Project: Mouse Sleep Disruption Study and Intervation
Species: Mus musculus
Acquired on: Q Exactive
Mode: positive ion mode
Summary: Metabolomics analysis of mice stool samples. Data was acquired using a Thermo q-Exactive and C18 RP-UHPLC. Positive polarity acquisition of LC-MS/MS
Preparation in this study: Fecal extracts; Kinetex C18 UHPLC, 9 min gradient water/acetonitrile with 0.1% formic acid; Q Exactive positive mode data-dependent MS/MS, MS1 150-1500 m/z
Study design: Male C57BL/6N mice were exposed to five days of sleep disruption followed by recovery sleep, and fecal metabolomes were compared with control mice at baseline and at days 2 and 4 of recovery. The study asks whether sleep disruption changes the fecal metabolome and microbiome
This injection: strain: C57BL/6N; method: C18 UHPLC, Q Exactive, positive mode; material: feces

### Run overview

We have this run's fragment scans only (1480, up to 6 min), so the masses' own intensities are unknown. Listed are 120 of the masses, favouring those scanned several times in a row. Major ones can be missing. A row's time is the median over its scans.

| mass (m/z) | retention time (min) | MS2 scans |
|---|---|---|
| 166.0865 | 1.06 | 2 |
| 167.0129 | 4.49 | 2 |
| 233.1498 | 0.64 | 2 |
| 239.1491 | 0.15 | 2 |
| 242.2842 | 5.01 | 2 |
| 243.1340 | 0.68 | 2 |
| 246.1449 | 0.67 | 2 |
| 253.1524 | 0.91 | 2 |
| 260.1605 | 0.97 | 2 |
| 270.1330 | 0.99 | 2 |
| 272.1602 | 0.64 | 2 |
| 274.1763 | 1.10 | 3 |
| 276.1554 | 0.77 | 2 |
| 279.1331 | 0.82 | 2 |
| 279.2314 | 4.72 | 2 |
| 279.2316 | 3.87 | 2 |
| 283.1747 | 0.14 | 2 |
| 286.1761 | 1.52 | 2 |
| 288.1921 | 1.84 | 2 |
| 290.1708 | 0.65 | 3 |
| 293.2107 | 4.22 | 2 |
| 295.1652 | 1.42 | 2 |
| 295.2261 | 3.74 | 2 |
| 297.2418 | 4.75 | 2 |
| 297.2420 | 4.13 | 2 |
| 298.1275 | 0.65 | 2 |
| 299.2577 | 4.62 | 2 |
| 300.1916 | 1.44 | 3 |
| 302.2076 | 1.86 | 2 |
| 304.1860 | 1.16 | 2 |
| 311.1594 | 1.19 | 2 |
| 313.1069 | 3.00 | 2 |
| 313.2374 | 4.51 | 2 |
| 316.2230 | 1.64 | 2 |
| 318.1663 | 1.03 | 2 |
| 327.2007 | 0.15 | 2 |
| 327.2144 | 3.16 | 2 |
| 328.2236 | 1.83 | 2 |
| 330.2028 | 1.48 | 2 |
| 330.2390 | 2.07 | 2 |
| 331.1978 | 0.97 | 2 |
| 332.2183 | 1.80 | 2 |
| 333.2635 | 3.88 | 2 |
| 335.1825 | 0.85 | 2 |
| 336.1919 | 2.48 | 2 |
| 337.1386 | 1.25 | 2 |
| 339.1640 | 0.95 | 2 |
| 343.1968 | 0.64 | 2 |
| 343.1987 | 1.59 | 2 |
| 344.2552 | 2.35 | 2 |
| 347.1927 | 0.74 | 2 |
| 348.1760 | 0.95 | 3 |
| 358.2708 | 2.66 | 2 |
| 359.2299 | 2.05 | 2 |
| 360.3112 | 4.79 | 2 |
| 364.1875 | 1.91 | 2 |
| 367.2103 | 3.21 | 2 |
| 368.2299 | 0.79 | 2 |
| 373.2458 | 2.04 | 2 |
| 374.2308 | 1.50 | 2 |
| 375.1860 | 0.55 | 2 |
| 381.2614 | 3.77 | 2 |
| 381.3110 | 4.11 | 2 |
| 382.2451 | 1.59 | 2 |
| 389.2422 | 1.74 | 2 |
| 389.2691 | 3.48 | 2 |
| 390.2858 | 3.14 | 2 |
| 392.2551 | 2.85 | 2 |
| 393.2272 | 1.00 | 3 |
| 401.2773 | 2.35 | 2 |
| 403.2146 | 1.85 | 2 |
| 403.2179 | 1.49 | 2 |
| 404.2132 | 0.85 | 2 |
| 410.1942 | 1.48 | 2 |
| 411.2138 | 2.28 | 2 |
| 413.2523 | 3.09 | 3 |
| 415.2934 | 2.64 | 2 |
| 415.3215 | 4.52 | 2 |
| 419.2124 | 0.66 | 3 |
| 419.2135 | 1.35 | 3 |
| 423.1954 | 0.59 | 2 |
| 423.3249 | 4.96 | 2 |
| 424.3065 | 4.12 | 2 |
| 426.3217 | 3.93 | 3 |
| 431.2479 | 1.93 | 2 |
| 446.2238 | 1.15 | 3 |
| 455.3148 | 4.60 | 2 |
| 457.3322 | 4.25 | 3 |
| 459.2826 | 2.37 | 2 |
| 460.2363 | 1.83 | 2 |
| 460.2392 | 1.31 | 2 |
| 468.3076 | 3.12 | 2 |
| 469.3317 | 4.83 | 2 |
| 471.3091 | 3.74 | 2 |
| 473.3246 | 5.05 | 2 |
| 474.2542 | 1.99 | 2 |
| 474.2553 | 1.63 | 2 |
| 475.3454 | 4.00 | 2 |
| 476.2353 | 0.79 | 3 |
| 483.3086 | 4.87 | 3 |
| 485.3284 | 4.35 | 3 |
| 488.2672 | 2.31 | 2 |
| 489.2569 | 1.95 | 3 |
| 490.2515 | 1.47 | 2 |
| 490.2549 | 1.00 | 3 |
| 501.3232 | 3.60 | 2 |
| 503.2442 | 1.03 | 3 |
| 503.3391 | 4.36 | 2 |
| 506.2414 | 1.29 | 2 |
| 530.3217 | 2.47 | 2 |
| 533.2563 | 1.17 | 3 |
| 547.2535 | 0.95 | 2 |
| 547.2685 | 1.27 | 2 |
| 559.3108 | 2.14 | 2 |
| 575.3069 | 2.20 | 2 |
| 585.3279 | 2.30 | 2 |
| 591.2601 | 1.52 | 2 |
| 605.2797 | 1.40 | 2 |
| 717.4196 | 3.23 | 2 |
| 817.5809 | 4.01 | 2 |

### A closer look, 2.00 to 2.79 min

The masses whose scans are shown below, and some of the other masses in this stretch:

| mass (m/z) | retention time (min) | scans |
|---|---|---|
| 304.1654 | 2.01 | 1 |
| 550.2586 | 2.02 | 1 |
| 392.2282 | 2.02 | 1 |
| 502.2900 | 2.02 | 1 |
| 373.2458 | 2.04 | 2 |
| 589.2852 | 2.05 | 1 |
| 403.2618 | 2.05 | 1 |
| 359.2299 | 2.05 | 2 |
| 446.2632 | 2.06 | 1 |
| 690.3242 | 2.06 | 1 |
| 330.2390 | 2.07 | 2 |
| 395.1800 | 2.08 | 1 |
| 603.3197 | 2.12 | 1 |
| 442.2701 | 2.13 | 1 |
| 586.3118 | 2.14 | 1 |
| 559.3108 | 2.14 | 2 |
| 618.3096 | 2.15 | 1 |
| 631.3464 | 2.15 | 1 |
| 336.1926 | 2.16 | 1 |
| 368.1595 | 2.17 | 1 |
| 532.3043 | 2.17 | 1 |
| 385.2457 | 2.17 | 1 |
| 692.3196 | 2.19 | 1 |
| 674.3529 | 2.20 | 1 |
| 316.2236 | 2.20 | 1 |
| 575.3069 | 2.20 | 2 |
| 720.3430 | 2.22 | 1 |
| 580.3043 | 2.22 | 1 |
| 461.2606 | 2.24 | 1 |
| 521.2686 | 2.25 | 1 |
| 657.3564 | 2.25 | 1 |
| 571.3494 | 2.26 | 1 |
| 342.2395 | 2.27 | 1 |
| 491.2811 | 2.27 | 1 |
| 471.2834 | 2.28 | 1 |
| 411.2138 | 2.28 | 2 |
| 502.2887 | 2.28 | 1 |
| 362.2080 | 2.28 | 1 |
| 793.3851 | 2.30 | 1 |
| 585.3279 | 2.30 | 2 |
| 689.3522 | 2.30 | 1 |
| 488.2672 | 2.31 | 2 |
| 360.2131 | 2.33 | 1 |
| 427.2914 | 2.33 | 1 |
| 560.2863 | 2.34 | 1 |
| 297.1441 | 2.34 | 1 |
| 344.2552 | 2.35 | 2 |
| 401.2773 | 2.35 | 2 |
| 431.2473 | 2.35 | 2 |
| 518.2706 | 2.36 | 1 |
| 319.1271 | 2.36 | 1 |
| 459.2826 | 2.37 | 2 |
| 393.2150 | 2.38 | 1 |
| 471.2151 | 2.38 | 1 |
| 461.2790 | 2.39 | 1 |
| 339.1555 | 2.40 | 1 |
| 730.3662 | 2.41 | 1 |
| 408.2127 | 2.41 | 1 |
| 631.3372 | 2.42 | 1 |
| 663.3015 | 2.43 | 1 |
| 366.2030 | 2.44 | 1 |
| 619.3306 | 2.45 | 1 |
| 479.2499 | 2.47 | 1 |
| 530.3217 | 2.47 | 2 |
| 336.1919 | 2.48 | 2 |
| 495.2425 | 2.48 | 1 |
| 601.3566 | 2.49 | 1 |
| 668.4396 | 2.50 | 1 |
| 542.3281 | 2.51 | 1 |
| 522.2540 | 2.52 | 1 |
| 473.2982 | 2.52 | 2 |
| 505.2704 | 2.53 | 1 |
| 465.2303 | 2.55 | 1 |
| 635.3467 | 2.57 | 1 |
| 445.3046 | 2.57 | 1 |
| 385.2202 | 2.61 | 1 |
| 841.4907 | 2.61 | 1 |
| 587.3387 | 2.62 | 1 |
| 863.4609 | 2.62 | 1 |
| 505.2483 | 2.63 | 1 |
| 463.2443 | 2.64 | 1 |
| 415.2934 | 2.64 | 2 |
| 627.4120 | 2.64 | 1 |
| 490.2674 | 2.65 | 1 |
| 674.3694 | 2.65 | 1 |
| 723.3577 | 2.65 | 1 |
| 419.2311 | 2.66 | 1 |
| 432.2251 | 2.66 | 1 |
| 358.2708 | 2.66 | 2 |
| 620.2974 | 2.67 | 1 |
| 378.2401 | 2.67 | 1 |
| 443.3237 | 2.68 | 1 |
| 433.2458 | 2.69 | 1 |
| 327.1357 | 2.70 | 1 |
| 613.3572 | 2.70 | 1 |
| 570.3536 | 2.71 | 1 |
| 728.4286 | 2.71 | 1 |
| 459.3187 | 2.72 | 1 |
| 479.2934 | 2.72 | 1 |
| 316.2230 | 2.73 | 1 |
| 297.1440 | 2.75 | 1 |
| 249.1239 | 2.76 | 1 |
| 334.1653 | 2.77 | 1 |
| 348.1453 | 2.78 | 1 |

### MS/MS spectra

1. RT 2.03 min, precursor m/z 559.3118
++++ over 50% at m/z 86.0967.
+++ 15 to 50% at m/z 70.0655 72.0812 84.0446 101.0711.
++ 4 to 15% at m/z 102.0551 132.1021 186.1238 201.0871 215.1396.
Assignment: Best ion formula, uncertain: C24H43N6O9+. This scan alone may not settle the call.
Peak formulas, by exact mass: 215.1396 C10H19N2O3+; 186.1238 C8H16N3O2+; 132.1021 C6H14NO2+; 102.0551 C4H8NO2+; 101.0711 C4H9N2O+; 86.0967 C5H12N+; 84.0446 C4H6NO+; 72.0812 C4H10N+; 70.0655 C4H8N+

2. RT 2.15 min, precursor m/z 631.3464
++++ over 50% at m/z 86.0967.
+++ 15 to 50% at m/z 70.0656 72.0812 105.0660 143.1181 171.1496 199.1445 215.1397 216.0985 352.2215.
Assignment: Best ion formula, uncertain: C26H47N8O10+.
Peak formulas, by exact mass: 215.1397 C10H19N2O3+; 199.1445 C10H19N2O2+; 171.1496 C9H19N2O+; 143.1181 C7H15N2O+; 105.0660 C3H9N2O2+; 86.0967 C5H12N+; 72.0812 C4H10N+; 70.0656 C4H8N+

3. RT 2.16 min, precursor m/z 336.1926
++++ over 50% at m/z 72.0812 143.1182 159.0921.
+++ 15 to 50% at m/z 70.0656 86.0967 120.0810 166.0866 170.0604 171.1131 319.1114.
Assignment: Tentatively Ala-Val-Phe, CC(N)C(=O)NC(C(=O)NC(Cc1ccccc1)C(=O)O)C(C)C or a related isomer (C17H25N3O4, [M+H]+). Likely class: Polypeptides.
Peak formulas, by exact mass: 171.1131 C8H15N2O2+ (C9H11NO2 lost); 170.0604 C11H8NO+; 166.0866 C9H12NO2+ (C8H14N2O2 lost); 159.0921 C10H11N2+ (C7H15NO4 lost); 143.1182 C7H15N2O+ (C10H11NO3 lost); 86.0967 C5H12N+; 72.0812 C4H10N+; 70.0656 C4H8N+
Possible structures for C17H25N3O4 [M+H]+ (probability): Ala-Val-Phe, CC(N)C(=O)NC(C(=O)NC(Cc1ccccc1)C(=O)O)C(C)C, p=24%; Val-Ala-Phe, CC(NC(=O)C(N)C(C)C)C(=O)NC(Cc1ccccc1)C(=O)O, p=7%; none of these, p=69%

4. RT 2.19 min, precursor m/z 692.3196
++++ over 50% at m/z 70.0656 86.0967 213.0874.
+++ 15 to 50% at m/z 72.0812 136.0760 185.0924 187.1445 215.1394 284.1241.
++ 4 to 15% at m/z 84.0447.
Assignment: Small ions: 86.0967 C5H12N+, 84.0447 C4H6NO+, 72.0812 C4H10N+, 70.0656 C4H8N+. No confident formula. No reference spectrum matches.

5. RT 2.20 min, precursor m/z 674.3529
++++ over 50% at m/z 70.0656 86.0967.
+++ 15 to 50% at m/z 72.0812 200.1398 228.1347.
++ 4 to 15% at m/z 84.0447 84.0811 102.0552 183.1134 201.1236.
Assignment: Small ions: 102.0552 C4H8NO2+, 86.0967 C5H12N+, 84.0811 C5H10N+, 84.0447 C4H6NO+, 72.0812 C4H10N+, 70.0656 C4H8N+. No confident formula. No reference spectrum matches.

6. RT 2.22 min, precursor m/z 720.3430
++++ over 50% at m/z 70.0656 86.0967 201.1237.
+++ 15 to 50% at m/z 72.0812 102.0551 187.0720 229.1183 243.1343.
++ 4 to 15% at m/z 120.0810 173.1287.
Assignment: Small ions: 102.0551 C4H8NO2+, 86.0967 C5H12N+, 72.0812 C4H10N+, 70.0656 C4H8N+. No confident formula. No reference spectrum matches.

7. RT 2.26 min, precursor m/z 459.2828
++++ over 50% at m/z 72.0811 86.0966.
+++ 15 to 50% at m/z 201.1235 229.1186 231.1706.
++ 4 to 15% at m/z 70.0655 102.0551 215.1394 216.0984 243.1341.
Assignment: Best ion formula, uncertain: C21H39N4O7+.
Peak formulas, by exact mass: 243.1341 C11H19N2O4+; 231.1706 C11H23N2O3+; 229.1186 C10H17N2O4+; 216.0984 C8H14N3O4+; 215.1394 C10H19N2O3+; 201.1235 C9H17N2O3+; 102.0551 C4H8NO2+; 86.0966 C5H12N+; 72.0811 C4H10N+; 70.0655 C4H8N+

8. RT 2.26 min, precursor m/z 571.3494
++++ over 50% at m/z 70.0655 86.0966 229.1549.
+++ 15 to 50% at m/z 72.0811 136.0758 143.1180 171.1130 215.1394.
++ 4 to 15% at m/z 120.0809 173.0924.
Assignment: Ion C26H47N6O8+, likely [M+H]+ of C26H46N6O8; structure open.
Peak formulas, by exact mass: 229.1549 C11H21N2O3+; 215.1394 C10H19N2O3+; 173.0924 C7H13N2O3+; 171.1130 C8H15N2O2+; 143.1180 C7H15N2O+; 136.0758 C8H10NO+; 86.0966 C5H12N+; 72.0811 C4H10N+; 70.0655 C4H8N+

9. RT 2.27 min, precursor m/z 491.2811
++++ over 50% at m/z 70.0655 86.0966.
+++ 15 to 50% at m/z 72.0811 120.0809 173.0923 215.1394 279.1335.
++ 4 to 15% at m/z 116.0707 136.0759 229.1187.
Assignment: Small ions: 116.0707 C5H10NO2+, 86.0966 C5H12N+, 72.0811 C4H10N+, 70.0655 C4H8N+. No confident formula. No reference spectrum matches.

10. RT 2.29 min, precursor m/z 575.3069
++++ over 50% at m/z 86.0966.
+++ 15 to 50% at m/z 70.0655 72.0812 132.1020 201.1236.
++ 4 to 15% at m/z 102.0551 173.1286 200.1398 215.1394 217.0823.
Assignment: Best ion formula, uncertain: C24H43N6O10+. This scan alone may not settle the call.
Peak formulas, by exact mass: 215.1394 C10H19N2O3+; 201.1236 C9H17N2O3+; 200.1398 C9H18N3O2+; 173.1286 C8H17N2O2+; 132.1020 C6H14NO2+; 102.0551 C4H8NO2+; 86.0966 C5H12N+; 72.0812 C4H10N+; 70.0655 C4H8N+

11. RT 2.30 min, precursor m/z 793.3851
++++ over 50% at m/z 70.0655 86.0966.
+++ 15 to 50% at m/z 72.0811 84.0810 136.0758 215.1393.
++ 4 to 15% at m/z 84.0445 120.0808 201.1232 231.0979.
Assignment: Small ions: 86.0966 C5H12N+, 84.0810 C5H10N+, 84.0445 C4H6NO+, 72.0811 C4H10N+, 70.0655 C4H8N+. No confident formula. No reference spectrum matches.

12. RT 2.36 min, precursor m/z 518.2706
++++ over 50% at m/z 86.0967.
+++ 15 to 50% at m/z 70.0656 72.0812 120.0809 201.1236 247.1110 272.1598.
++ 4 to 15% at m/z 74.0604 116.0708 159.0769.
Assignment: Small ions: 116.0708 C5H10NO2+, 86.0967 C5H12N+, 74.0604 C3H8NO+, 72.0812 C4H10N+, 70.0656 C4H8N+. No confident formula. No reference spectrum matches.

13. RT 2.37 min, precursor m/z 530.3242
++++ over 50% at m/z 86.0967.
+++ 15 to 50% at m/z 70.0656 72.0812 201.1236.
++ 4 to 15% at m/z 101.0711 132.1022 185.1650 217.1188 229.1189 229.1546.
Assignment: Small ions: 101.0711 C4H9N2O+, 86.0967 C5H12N+, 72.0812 C4H10N+, 70.0656 C4H8N+. No confident formula. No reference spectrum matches.

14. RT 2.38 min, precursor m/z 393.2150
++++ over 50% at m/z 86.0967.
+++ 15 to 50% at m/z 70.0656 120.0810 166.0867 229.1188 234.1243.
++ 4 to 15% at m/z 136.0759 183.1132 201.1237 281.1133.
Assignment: Tentatively Asn-Leu-Phe, CC(C)CC(NC(=O)C(N)CC(N)=O)C(=O)NC(Cc1ccccc1)C(=O)O or a related isomer (C19H28N4O5, [M+H]+). Likely class: Polypeptides.
Peak formulas, by exact mass: 281.1133 C13H17N2O5+ (C6H12N2 lost); 234.1243 C12H16N3O2+ (C7H13NO3 lost); 229.1188 C10H17N2O4+ (C9H12N2O lost); 201.1237 C9H17N2O3+ (C10H12N2O2 lost); 183.1132 C9H15N2O2+; 166.0867 C9H12NO2+; 136.0759 C8H10NO+; 86.0967 C5H12N+; 70.0656 C4H8N+

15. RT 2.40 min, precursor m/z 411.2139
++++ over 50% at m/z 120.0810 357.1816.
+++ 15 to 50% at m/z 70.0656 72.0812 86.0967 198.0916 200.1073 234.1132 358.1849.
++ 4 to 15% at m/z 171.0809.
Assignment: Ion C20H31N2O7+, likely [M+H]+ of C20H30N2O7; structure open. Likely class: Carboxylic acids and derivatives.
Peak formulas, by exact mass: 357.1816 C20H25N2O4+ (3 H2O lost); 234.1132 C13H16NO3+ (C7H15NO4 lost); 200.1073 C13H14NO+; 198.0916 C13H12NO+; 171.0809 C12H11O+; 86.0967 C5H12N+; 72.0812 C4H10N+; 70.0656 C4H8N+

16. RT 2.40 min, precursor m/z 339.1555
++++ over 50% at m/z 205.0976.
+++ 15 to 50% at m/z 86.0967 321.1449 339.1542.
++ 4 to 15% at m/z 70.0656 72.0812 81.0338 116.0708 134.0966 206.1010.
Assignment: Ion C16H23N2O6+, likely [M+H]+ of C16H22N2O6; structure open.
Peak formulas, by exact mass: 339.1542 C16H23N2O6+ (precursor); 321.1449 C16H21N2O5+ (H2O lost); 205.0976 C11H13N2O2+ (C5H10O4 lost); 134.0966 C9H12N+; 116.0708 C5H10NO2+; 86.0967 C5H12N+; 81.0338 C5H5O+; 72.0812 C4H10N+; 70.0656 C4H8N+
Possible structures for C16H22N2O6 [M+H]+ (probability): Cc1cc2c(cc1C)n(CC(O)C(O)C(O)CO)c(=O)c(=O)n2C (in silico), p=17%; none of these, p=83%

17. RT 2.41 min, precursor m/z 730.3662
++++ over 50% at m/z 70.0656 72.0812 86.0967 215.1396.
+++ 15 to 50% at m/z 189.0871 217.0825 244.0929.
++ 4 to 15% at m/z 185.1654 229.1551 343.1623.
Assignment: Small ions: 86.0967 C5H12N+, 72.0812 C4H10N+, 70.0656 C4H8N+. No confident formula. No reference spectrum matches.

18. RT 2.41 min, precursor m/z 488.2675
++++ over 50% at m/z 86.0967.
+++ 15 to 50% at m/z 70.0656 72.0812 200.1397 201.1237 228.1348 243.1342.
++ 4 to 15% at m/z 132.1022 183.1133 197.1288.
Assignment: Ion C21H38N5O8+, likely [M+H]+ of C21H37N5O8; structure open. This scan alone may not settle the call.
Peak formulas, by exact mass: 243.1342 C11H19N2O4+; 228.1348 C10H18N3O3+; 201.1237 C9H17N2O3+; 200.1397 C9H18N3O2+; 197.1288 C10H17N2O2+; 183.1133 C9H15N2O2+; 132.1022 C6H14NO2+; 86.0967 C5H12N+; 72.0812 C4H10N+; 70.0656 C4H8N+

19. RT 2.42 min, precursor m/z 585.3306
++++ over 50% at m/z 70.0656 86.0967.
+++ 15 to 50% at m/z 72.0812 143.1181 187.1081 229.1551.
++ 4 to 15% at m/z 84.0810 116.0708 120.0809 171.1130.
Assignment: Small ions: 116.0708 C5H10NO2+, 86.0967 C5H12N+, 84.0810 C5H10N+, 72.0812 C4H10N+, 70.0656 C4H8N+. No confident formula. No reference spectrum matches.

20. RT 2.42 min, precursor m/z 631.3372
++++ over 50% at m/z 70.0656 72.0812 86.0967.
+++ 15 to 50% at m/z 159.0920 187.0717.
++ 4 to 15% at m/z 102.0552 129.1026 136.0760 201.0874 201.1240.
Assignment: Small ions: 102.0552 C4H8NO2+, 86.0967 C5H12N+, 72.0812 C4H10N+, 70.0656 C4H8N+. No confident formula. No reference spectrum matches.

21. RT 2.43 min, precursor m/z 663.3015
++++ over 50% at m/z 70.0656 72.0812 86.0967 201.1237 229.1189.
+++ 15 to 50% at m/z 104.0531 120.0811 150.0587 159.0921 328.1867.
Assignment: Small ions: 86.0967 C5H12N+, 72.0812 C4H10N+, 70.0656 C4H8N+. No confident formula. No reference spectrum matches.

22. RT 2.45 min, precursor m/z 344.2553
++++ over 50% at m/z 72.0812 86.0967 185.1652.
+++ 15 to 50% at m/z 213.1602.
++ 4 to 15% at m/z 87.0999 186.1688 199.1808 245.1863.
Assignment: Ion C17H34N3O4+, likely [M+H]+ of C17H33N3O4; structure open. Likely class: Polypeptides.
Peak formulas, by exact mass: 245.1863 C12H25N2O3+ (C5H9NO lost); 213.1602 C11H21N2O2+ (C6H13NO2 lost); 199.1808 C11H23N2O+ (C6H11NO3 lost); 185.1652 C10H21N2O+ (C7H13NO3 lost); 86.0967 C5H12N+; 72.0812 C4H10N+
Possible structures for C17H33N3O4 [M+H]+ (probability): Val-Ile-Ile, CCC(C)C(NC(=O)C(NC(=O)C(N)C(C)C)C(C)CC)C(=O)O, p=6%; Val-Ile-Leu, CCC(C)C(NC(=O)C(N)C(C)C)C(=O)NC(CC(C)C)C(=O)O, p=4%; Val-Leu-Ile, CCC(C)C(NC(=O)C(CC(C)C)NC(=O)C(N)C(C)C)C(=O)O, p=3%; none of these, p=87%

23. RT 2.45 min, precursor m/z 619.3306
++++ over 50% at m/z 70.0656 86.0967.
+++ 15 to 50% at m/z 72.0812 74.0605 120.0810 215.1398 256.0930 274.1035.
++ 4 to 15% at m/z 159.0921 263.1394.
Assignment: Small ions: 86.0967 C5H12N+, 74.0605 C3H8NO+, 72.0812 C4H10N+, 70.0656 C4H8N+. No confident formula. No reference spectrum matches.

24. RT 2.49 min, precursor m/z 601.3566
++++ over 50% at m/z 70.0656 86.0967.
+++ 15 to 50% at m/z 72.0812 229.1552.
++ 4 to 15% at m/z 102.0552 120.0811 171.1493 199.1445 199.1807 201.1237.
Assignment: Ion C27H49N6O9+, likely [M+H]+ of C27H48N6O9; structure open. This scan alone may not settle the call.
Peak formulas, by exact mass: 229.1552 C11H21N2O3+; 201.1237 C9H17N2O3+; 199.1807 C11H23N2O+; 199.1445 C10H19N2O2+; 171.1493 C9H19N2O+; 102.0552 C4H8NO2+; 86.0967 C5H12N+; 72.0812 C4H10N+; 70.0656 C4H8N+

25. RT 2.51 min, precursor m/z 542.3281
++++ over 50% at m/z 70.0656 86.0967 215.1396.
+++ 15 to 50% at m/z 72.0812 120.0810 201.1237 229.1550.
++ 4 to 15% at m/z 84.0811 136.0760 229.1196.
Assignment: Small ions: 86.0967 C5H12N+, 84.0811 C5H10N+, 72.0812 C4H10N+, 70.0656 C4H8N+. No confident formula. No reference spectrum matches.

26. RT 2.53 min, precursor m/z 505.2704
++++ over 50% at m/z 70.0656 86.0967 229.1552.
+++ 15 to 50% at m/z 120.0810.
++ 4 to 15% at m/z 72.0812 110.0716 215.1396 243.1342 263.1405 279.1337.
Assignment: Ion C25H37N4O7+, likely [M+H]+ of C25H36N4O7; structure open.
Peak formulas, by exact mass: 279.1337 C14H19N2O4+; 263.1405 C14H19N2O3+; 243.1342 C11H19N2O4+; 229.1552 C11H21N2O3+; 215.1396 C10H19N2O3+; 110.0716 C5H8N3+; 86.0967 C5H12N+; 72.0812 C4H10N+; 70.0656 C4H8N+

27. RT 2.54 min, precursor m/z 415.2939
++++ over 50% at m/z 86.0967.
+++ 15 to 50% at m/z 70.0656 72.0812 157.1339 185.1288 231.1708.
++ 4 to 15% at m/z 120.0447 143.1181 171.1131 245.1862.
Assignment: Ion C20H39N4O5+, likely [M+H]+ of C20H38N4O5; structure open. Likely class: Polypeptides. This scan alone may not settle the call.
Peak formulas, by exact mass: 245.1862 C12H25N2O3+ (C8H14N2O2 lost); 231.1708 C11H23N2O3+ (C9H16N2O2 lost); 185.1288 C9H17N2O2+; 171.1131 C8H15N2O2+; 157.1339 C8H17N2O+; 143.1181 C7H15N2O+; 120.0447 C7H6NO+; 86.0967 C5H12N+; 72.0812 C4H10N+; 70.0656 C4H8N+

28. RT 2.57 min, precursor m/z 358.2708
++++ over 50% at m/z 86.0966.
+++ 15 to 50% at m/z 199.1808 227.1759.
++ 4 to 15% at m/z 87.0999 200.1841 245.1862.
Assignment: Ion C18H36N3O4+, likely [M+H]+ of C18H35N3O4; structure open.
Peak formulas, by exact mass: 245.1862 C12H25N2O3+ (C6H11NO lost); 227.1759 C12H23N2O2+ (C6H13NO2 lost); 199.1808 C11H23N2O+ (C7H13NO3 lost); 86.0966 C5H12N+
Possible structures for C18H35N3O4 [M+H]+ (probability): Leu-leu-leu, CC(C)CC(N)C(=O)NC(CC(C)C)C(=O)NC(CC(C)C)C(=O)O, p=15%; Ile-Ile-Ile, CCC(C)C(N)C(=O)NC(C(=O)NC(C(=O)O)C(C)CC)C(C)CC, p=4%; none of these, p=81%

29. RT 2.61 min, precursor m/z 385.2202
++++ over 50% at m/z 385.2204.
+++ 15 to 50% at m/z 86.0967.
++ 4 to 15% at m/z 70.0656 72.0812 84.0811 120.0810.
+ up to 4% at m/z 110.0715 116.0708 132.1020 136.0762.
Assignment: Small ions: 116.0708 C5H10NO2+, 86.0967 C5H12N+, 84.0811 C5H10N+, 72.0812 C4H10N+, 70.0656 C4H8N+. No confident formula. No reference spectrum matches.

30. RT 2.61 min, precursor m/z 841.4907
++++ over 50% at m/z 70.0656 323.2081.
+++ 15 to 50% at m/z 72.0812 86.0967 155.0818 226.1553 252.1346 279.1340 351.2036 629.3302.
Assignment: Ion C42H65N8O10+, likely [M+H]+ of C42H64N8O10; structure open.
Peak formulas, by exact mass: 252.1346 C12H18N3O3+; 226.1553 C11H20N3O2+; 155.0818 C7H11N2O2+; 86.0967 C5H12N+; 72.0812 C4H10N+; 70.0656 C4H8N+

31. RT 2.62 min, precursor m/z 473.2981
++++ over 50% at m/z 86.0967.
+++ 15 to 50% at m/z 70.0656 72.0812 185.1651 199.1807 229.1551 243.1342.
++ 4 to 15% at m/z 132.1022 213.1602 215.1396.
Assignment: Ion C22H41N4O7+, likely [M+H]+ of C22H40N4O7; structure open.
Peak formulas, by exact mass: 243.1342 C11H19N2O4+; 229.1551 C11H21N2O3+; 215.1396 C10H19N2O3+; 213.1602 C11H21N2O2+; 199.1807 C11H23N2O+; 185.1651 C10H21N2O+; 132.1022 C6H14NO2+; 86.0967 C5H12N+; 72.0812 C4H10N+; 70.0656 C4H8N+

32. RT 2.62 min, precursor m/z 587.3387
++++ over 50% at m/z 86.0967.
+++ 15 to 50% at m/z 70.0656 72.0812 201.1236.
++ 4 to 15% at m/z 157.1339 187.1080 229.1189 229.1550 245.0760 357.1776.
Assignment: Best ion formula, uncertain: C26H47N6O9+.
Peak formulas, by exact mass: 357.1776 C15H25N4O6+; 245.0760 C9H13N2O6+; 229.1550 C11H21N2O3+; 201.1236 C9H17N2O3+; 187.1080 C8H15N2O3+; 157.1339 C8H17N2O+; 86.0967 C5H12N+; 72.0812 C4H10N+; 70.0656 C4H8N+

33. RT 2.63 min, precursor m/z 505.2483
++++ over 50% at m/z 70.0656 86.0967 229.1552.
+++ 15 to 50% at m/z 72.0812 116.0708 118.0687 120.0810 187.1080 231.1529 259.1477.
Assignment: Ion C22H41N4O5S2+, likely [M+H]+ of C22H40N4O5S2; structure open. This scan alone may not settle the call.
Peak formulas, by exact mass: 231.1529 C11H23N2OS+; 229.1552 C11H21N2O3+; 187.1080 C8H15N2O3+; 118.0687 C5H12NS+; 116.0708 C5H10NO2+; 86.0967 C5H12N+; 72.0812 C4H10N+; 70.0656 C4H8N+

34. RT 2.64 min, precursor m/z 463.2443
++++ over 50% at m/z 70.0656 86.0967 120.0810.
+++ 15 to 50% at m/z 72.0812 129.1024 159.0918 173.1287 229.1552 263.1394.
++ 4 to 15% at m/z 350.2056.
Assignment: Small ions: 159.0918 C10H11N2+, 86.0967 C5H12N+, 72.0812 C4H10N+, 70.0656 C4H8N+. Tentative formulas, best first: C24H35N2O7+ 0.18. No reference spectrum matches.

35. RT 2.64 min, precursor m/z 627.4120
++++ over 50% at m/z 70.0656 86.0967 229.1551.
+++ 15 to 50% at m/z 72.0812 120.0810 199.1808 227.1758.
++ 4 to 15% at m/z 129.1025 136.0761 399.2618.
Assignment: Best ion formula, uncertain: C30H55N6O8+.
Peak formulas, by exact mass: 399.2618 C19H35N4O5+; 229.1551 C11H21N2O3+; 227.1758 C12H23N2O2+; 199.1808 C11H23N2O+; 136.0761 C8H10NO+; 129.1025 C6H13N2O+; 86.0967 C5H12N+; 72.0812 C4H10N+; 70.0656 C4H8N+

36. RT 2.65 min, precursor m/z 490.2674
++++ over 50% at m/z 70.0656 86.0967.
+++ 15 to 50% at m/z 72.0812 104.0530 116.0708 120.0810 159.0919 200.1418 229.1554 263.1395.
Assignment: Ion C24H36N5O6+, likely [M+H]+ of C24H35N5O6; structure open. This scan alone may not settle the call.
Peak formulas, by exact mass: 263.1395 C14H19N2O3+; 229.1554 C11H21N2O3+; 159.0919 C10H11N2+; 116.0708 C5H10NO2+; 86.0967 C5H12N+; 72.0812 C4H10N+; 70.0656 C4H8N+
Possible structures for C24H35N5O6 [M+H]+ (probability): CCC(C)C(NC(=O)C(N)CC(N)=O)C(=O)N1CCCC1C(=O)NC(Cc1ccccc1)C(=O)O (in silico), p=14%; none of these, p=86%

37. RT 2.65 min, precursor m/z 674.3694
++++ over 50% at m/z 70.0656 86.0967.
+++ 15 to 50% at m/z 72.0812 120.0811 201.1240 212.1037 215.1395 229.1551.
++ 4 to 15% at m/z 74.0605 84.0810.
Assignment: Best ion formula, uncertain: C29H52N7O11+. This scan alone may not settle the call.
Peak formulas, by exact mass: 229.1551 C11H21N2O3+; 215.1395 C10H19N2O3+; 212.1037 C9H14N3O3+; 201.1240 C9H17N2O3+; 86.0967 C5H12N+; 84.0810 C5H10N+; 74.0605 C3H8NO+; 72.0812 C4H10N+; 70.0656 C4H8N+

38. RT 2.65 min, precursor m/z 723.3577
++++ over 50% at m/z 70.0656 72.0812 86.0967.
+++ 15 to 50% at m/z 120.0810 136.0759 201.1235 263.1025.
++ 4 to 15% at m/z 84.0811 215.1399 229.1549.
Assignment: Best ion formula, uncertain: C33H51N6O12+.
Peak formulas, by exact mass: 229.1549 C11H21N2O3+; 215.1399 C10H19N2O3+; 201.1235 C9H17N2O3+; 136.0759 C8H10NO+; 86.0967 C5H12N+; 84.0811 C5H10N+; 72.0812 C4H10N+; 70.0656 C4H8N+

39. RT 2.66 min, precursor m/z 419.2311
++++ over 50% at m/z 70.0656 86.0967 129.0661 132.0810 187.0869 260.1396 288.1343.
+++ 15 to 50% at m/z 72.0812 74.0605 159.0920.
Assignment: Tentatively CCC(C)C(NC(=O)C(Cc1c[nH]c2ccccc12)NC(=O)C(N)C(C)O)C(=O)O or a related isomer (C21H30N4O5, [M+H]+). Likely class: Polypeptides.
Peak formulas, by exact mass: 288.1343 C15H18N3O3+ (C6H13NO2 lost); 260.1396 C14H18N3O2+ (C7H13NO3 lost); 187.0869 C11H11N2O+; 159.0920 C10H11N2+; 132.0810 C9H10N+; 129.0661 C5H9N2O2+; 86.0967 C5H12N+; 74.0605 C3H8NO+; 72.0812 C4H10N+; 70.0656 C4H8N+

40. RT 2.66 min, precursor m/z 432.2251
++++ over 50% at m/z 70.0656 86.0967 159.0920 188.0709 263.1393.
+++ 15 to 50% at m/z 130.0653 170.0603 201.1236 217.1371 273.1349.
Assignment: Tentatively CCC(C)C(NC(=O)C(CC(N)=O)NC(=O)C(N)Cc1c[nH]c2ccccc12)C(=O)O or a related isomer (C21H29N5O5, [M+H]+). Likely class: Polypeptides.
Peak formulas, by exact mass: 273.1349 C14H17N4O2+ (C7H13NO3 lost); 263.1393 C14H19N2O3+ (C7H11N3O2 lost); 201.1236 C9H17N2O3+; 188.0709 C11H10NO2+; 170.0603 C11H8NO+; 159.0920 C10H11N2+; 130.0653 C9H8N+; 86.0967 C5H12N+; 70.0656 C4H8N+

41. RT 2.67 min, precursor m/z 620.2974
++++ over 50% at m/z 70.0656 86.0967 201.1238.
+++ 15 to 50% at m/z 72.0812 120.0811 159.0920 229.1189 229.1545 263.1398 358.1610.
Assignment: Small ions: 86.0967 C5H12N+, 72.0812 C4H10N+, 70.0656 C4H8N+. No confident formula. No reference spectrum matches.

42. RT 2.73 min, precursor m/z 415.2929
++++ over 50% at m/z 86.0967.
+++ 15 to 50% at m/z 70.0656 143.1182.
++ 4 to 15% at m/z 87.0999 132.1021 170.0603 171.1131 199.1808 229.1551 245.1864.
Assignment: Tentatively CC(C)CC(NC(=O)C(CC(C)C)NC(=O)C(NC(=O)C(C)N)C(C)C)C(=O)O or a related isomer (C20H38N4O5, [M+H]+). Likely class: Polypeptides.
Peak formulas, by exact mass: 245.1864 C12H25N2O3+ (C8H14N2O2 lost); 229.1551 C11H21N2O3+ (C9H18N2O2 lost); 199.1808 C11H23N2O+; 171.1131 C8H15N2O2+; 170.0603 C11H8NO+; 143.1182 C7H15N2O+; 132.1021 C6H14NO2+; 86.0967 C5H12N+; 70.0656 C4H8N+

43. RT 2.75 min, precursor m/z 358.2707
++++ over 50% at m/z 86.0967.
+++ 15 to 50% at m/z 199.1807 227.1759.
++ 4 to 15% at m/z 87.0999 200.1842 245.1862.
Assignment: Ion C18H36N3O4+, likely [M+H]+ of C18H35N3O4; structure open.
Peak formulas, by exact mass: 245.1862 C12H25N2O3+ (C6H11NO lost); 227.1759 C12H23N2O2+ (C6H13NO2 lost); 199.1807 C11H23N2O+ (C7H13NO3 lost); 86.0967 C5H12N+
Possible structures for C18H35N3O4 [M+H]+ (probability): Leu-leu-leu, CC(C)CC(N)C(=O)NC(CC(C)C)C(=O)NC(CC(C)C)C(=O)O, p=15%; Ile-Ile-Ile, CCC(C)C(N)C(=O)NC(C(=O)NC(C(=O)O)C(C)CC)C(C)CC, p=4%; none of these, p=81%

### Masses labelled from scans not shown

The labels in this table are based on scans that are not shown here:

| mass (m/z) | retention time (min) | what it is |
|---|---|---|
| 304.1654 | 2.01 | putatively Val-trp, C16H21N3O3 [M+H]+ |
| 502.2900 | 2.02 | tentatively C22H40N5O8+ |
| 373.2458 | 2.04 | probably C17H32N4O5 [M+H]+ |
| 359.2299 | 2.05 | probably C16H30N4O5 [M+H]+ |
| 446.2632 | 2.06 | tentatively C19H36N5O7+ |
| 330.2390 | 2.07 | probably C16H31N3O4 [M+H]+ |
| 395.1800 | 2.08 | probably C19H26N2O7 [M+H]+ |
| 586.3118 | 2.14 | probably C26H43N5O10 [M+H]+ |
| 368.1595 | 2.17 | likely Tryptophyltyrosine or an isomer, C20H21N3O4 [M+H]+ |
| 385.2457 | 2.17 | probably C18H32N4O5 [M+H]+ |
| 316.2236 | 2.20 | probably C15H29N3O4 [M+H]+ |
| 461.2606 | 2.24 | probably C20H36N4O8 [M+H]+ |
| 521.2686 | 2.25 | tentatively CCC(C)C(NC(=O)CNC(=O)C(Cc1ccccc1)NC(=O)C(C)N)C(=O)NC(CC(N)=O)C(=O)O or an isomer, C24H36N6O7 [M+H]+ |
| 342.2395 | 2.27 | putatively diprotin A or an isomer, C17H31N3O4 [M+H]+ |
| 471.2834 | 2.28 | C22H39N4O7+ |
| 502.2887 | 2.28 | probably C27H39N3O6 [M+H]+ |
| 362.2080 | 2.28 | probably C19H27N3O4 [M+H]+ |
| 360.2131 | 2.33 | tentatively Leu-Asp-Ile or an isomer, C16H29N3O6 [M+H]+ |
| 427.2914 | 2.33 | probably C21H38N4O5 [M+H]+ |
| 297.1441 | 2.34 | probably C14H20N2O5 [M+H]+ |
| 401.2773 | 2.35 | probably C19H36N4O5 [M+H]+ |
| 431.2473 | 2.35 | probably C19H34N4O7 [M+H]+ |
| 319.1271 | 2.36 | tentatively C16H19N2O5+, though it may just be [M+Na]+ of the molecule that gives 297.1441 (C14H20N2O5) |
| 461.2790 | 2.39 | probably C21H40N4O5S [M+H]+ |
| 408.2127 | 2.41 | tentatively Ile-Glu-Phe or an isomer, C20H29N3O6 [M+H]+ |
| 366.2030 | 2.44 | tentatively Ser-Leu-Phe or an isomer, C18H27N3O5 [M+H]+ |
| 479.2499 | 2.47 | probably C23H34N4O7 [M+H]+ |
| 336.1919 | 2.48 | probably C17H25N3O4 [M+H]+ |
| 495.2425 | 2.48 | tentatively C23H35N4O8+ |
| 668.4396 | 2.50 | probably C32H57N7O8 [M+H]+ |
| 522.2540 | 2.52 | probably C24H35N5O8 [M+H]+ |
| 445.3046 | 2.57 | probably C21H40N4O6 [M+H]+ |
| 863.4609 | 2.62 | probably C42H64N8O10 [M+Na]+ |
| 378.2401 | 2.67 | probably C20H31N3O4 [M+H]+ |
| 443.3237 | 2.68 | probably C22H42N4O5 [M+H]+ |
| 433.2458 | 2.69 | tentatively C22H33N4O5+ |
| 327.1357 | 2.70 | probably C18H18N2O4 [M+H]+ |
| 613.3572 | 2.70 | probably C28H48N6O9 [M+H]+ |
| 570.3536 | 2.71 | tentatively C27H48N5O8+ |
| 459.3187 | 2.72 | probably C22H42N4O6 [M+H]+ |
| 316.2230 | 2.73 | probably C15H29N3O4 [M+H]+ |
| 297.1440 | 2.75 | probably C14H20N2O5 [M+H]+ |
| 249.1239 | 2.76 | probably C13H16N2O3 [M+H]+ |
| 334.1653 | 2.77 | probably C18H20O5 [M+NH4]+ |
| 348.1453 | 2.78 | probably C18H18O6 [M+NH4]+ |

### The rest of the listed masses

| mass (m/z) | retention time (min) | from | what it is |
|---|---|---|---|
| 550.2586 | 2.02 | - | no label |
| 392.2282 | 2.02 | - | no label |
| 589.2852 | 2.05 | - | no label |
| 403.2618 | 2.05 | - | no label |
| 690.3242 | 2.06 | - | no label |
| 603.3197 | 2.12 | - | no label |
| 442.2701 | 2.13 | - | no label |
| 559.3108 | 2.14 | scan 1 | tentatively C24H43N6O9+ |
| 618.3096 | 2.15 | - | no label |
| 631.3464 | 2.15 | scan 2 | tentatively C26H47N8O10+ |
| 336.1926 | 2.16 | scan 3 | tentatively Ala-Val-Phe or an isomer, C17H25N3O4 [M+H]+ |
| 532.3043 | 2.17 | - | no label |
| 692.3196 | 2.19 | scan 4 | no label |
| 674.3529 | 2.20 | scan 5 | no label |
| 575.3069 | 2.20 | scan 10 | tentatively C24H43N6O10+ |
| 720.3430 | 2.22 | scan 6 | no label |
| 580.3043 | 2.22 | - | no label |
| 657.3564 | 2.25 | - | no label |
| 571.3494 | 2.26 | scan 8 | probably C26H46N6O8 [M+H]+ |
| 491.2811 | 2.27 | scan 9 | no label |
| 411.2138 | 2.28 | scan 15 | probably C20H30N2O7 [M+H]+ |
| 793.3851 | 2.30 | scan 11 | no label |
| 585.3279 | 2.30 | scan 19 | no label |
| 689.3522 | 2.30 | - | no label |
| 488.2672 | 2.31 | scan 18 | probably C21H37N5O8 [M+H]+ |
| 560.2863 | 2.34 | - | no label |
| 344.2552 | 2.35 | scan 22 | probably C17H33N3O4 [M+H]+ |
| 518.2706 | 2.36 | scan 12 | no label |
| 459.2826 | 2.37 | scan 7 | tentatively C21H39N4O7+ |
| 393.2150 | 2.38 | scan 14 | tentatively Asn-Leu-Phe or an isomer, C19H28N4O5 [M+H]+ |
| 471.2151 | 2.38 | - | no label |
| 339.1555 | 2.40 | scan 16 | probably C16H22N2O6 [M+H]+ |
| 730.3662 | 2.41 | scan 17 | no label |
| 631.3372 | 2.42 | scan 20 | no label |
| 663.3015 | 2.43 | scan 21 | no label |
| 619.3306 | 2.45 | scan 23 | no label |
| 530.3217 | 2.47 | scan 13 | no label |
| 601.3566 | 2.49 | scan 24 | probably C27H48N6O9 [M+H]+ |
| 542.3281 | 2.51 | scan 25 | no label |
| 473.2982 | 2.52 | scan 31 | probably C22H40N4O7 [M+H]+ |
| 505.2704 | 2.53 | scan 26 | probably C25H36N4O7 [M+H]+ |
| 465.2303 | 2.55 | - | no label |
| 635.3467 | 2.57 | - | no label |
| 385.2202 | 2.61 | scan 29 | no label |
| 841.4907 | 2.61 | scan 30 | probably C42H64N8O10 [M+H]+ |
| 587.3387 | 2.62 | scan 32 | tentatively C26H47N6O9+ |
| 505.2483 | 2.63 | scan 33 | probably C22H40N4O5S2 [M+H]+ |
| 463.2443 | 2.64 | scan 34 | no label |
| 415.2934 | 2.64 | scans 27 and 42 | tentatively CC(C)CC(NC(=O)C(CC(C)C)NC(=O)C(NC(=O)C(C)N)C(C)C)C(=O)O or an isomer, C20H38N4O5 [M+H]+ |
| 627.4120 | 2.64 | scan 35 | tentatively C30H55N6O8+ |
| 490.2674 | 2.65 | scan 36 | probably C24H35N5O6 [M+H]+ |
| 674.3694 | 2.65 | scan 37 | tentatively C29H52N7O11+ |
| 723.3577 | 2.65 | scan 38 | tentatively C33H51N6O12+ |
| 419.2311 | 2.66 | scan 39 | tentatively CCC(C)C(NC(=O)C(Cc1c[nH]c2ccccc12)NC(=O)C(N)C(C)O)C(=O)O or an isomer, C21H30N4O5 [M+H]+ |
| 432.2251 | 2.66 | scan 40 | tentatively CCC(C)C(NC(=O)C(CC(N)=O)NC(=O)C(N)Cc1c[nH]c2ccccc12)C(=O)O or an isomer, C21H29N5O5 [M+H]+ |
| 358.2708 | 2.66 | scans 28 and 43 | probably C18H35N3O4 [M+H]+ |
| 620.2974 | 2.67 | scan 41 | no label |
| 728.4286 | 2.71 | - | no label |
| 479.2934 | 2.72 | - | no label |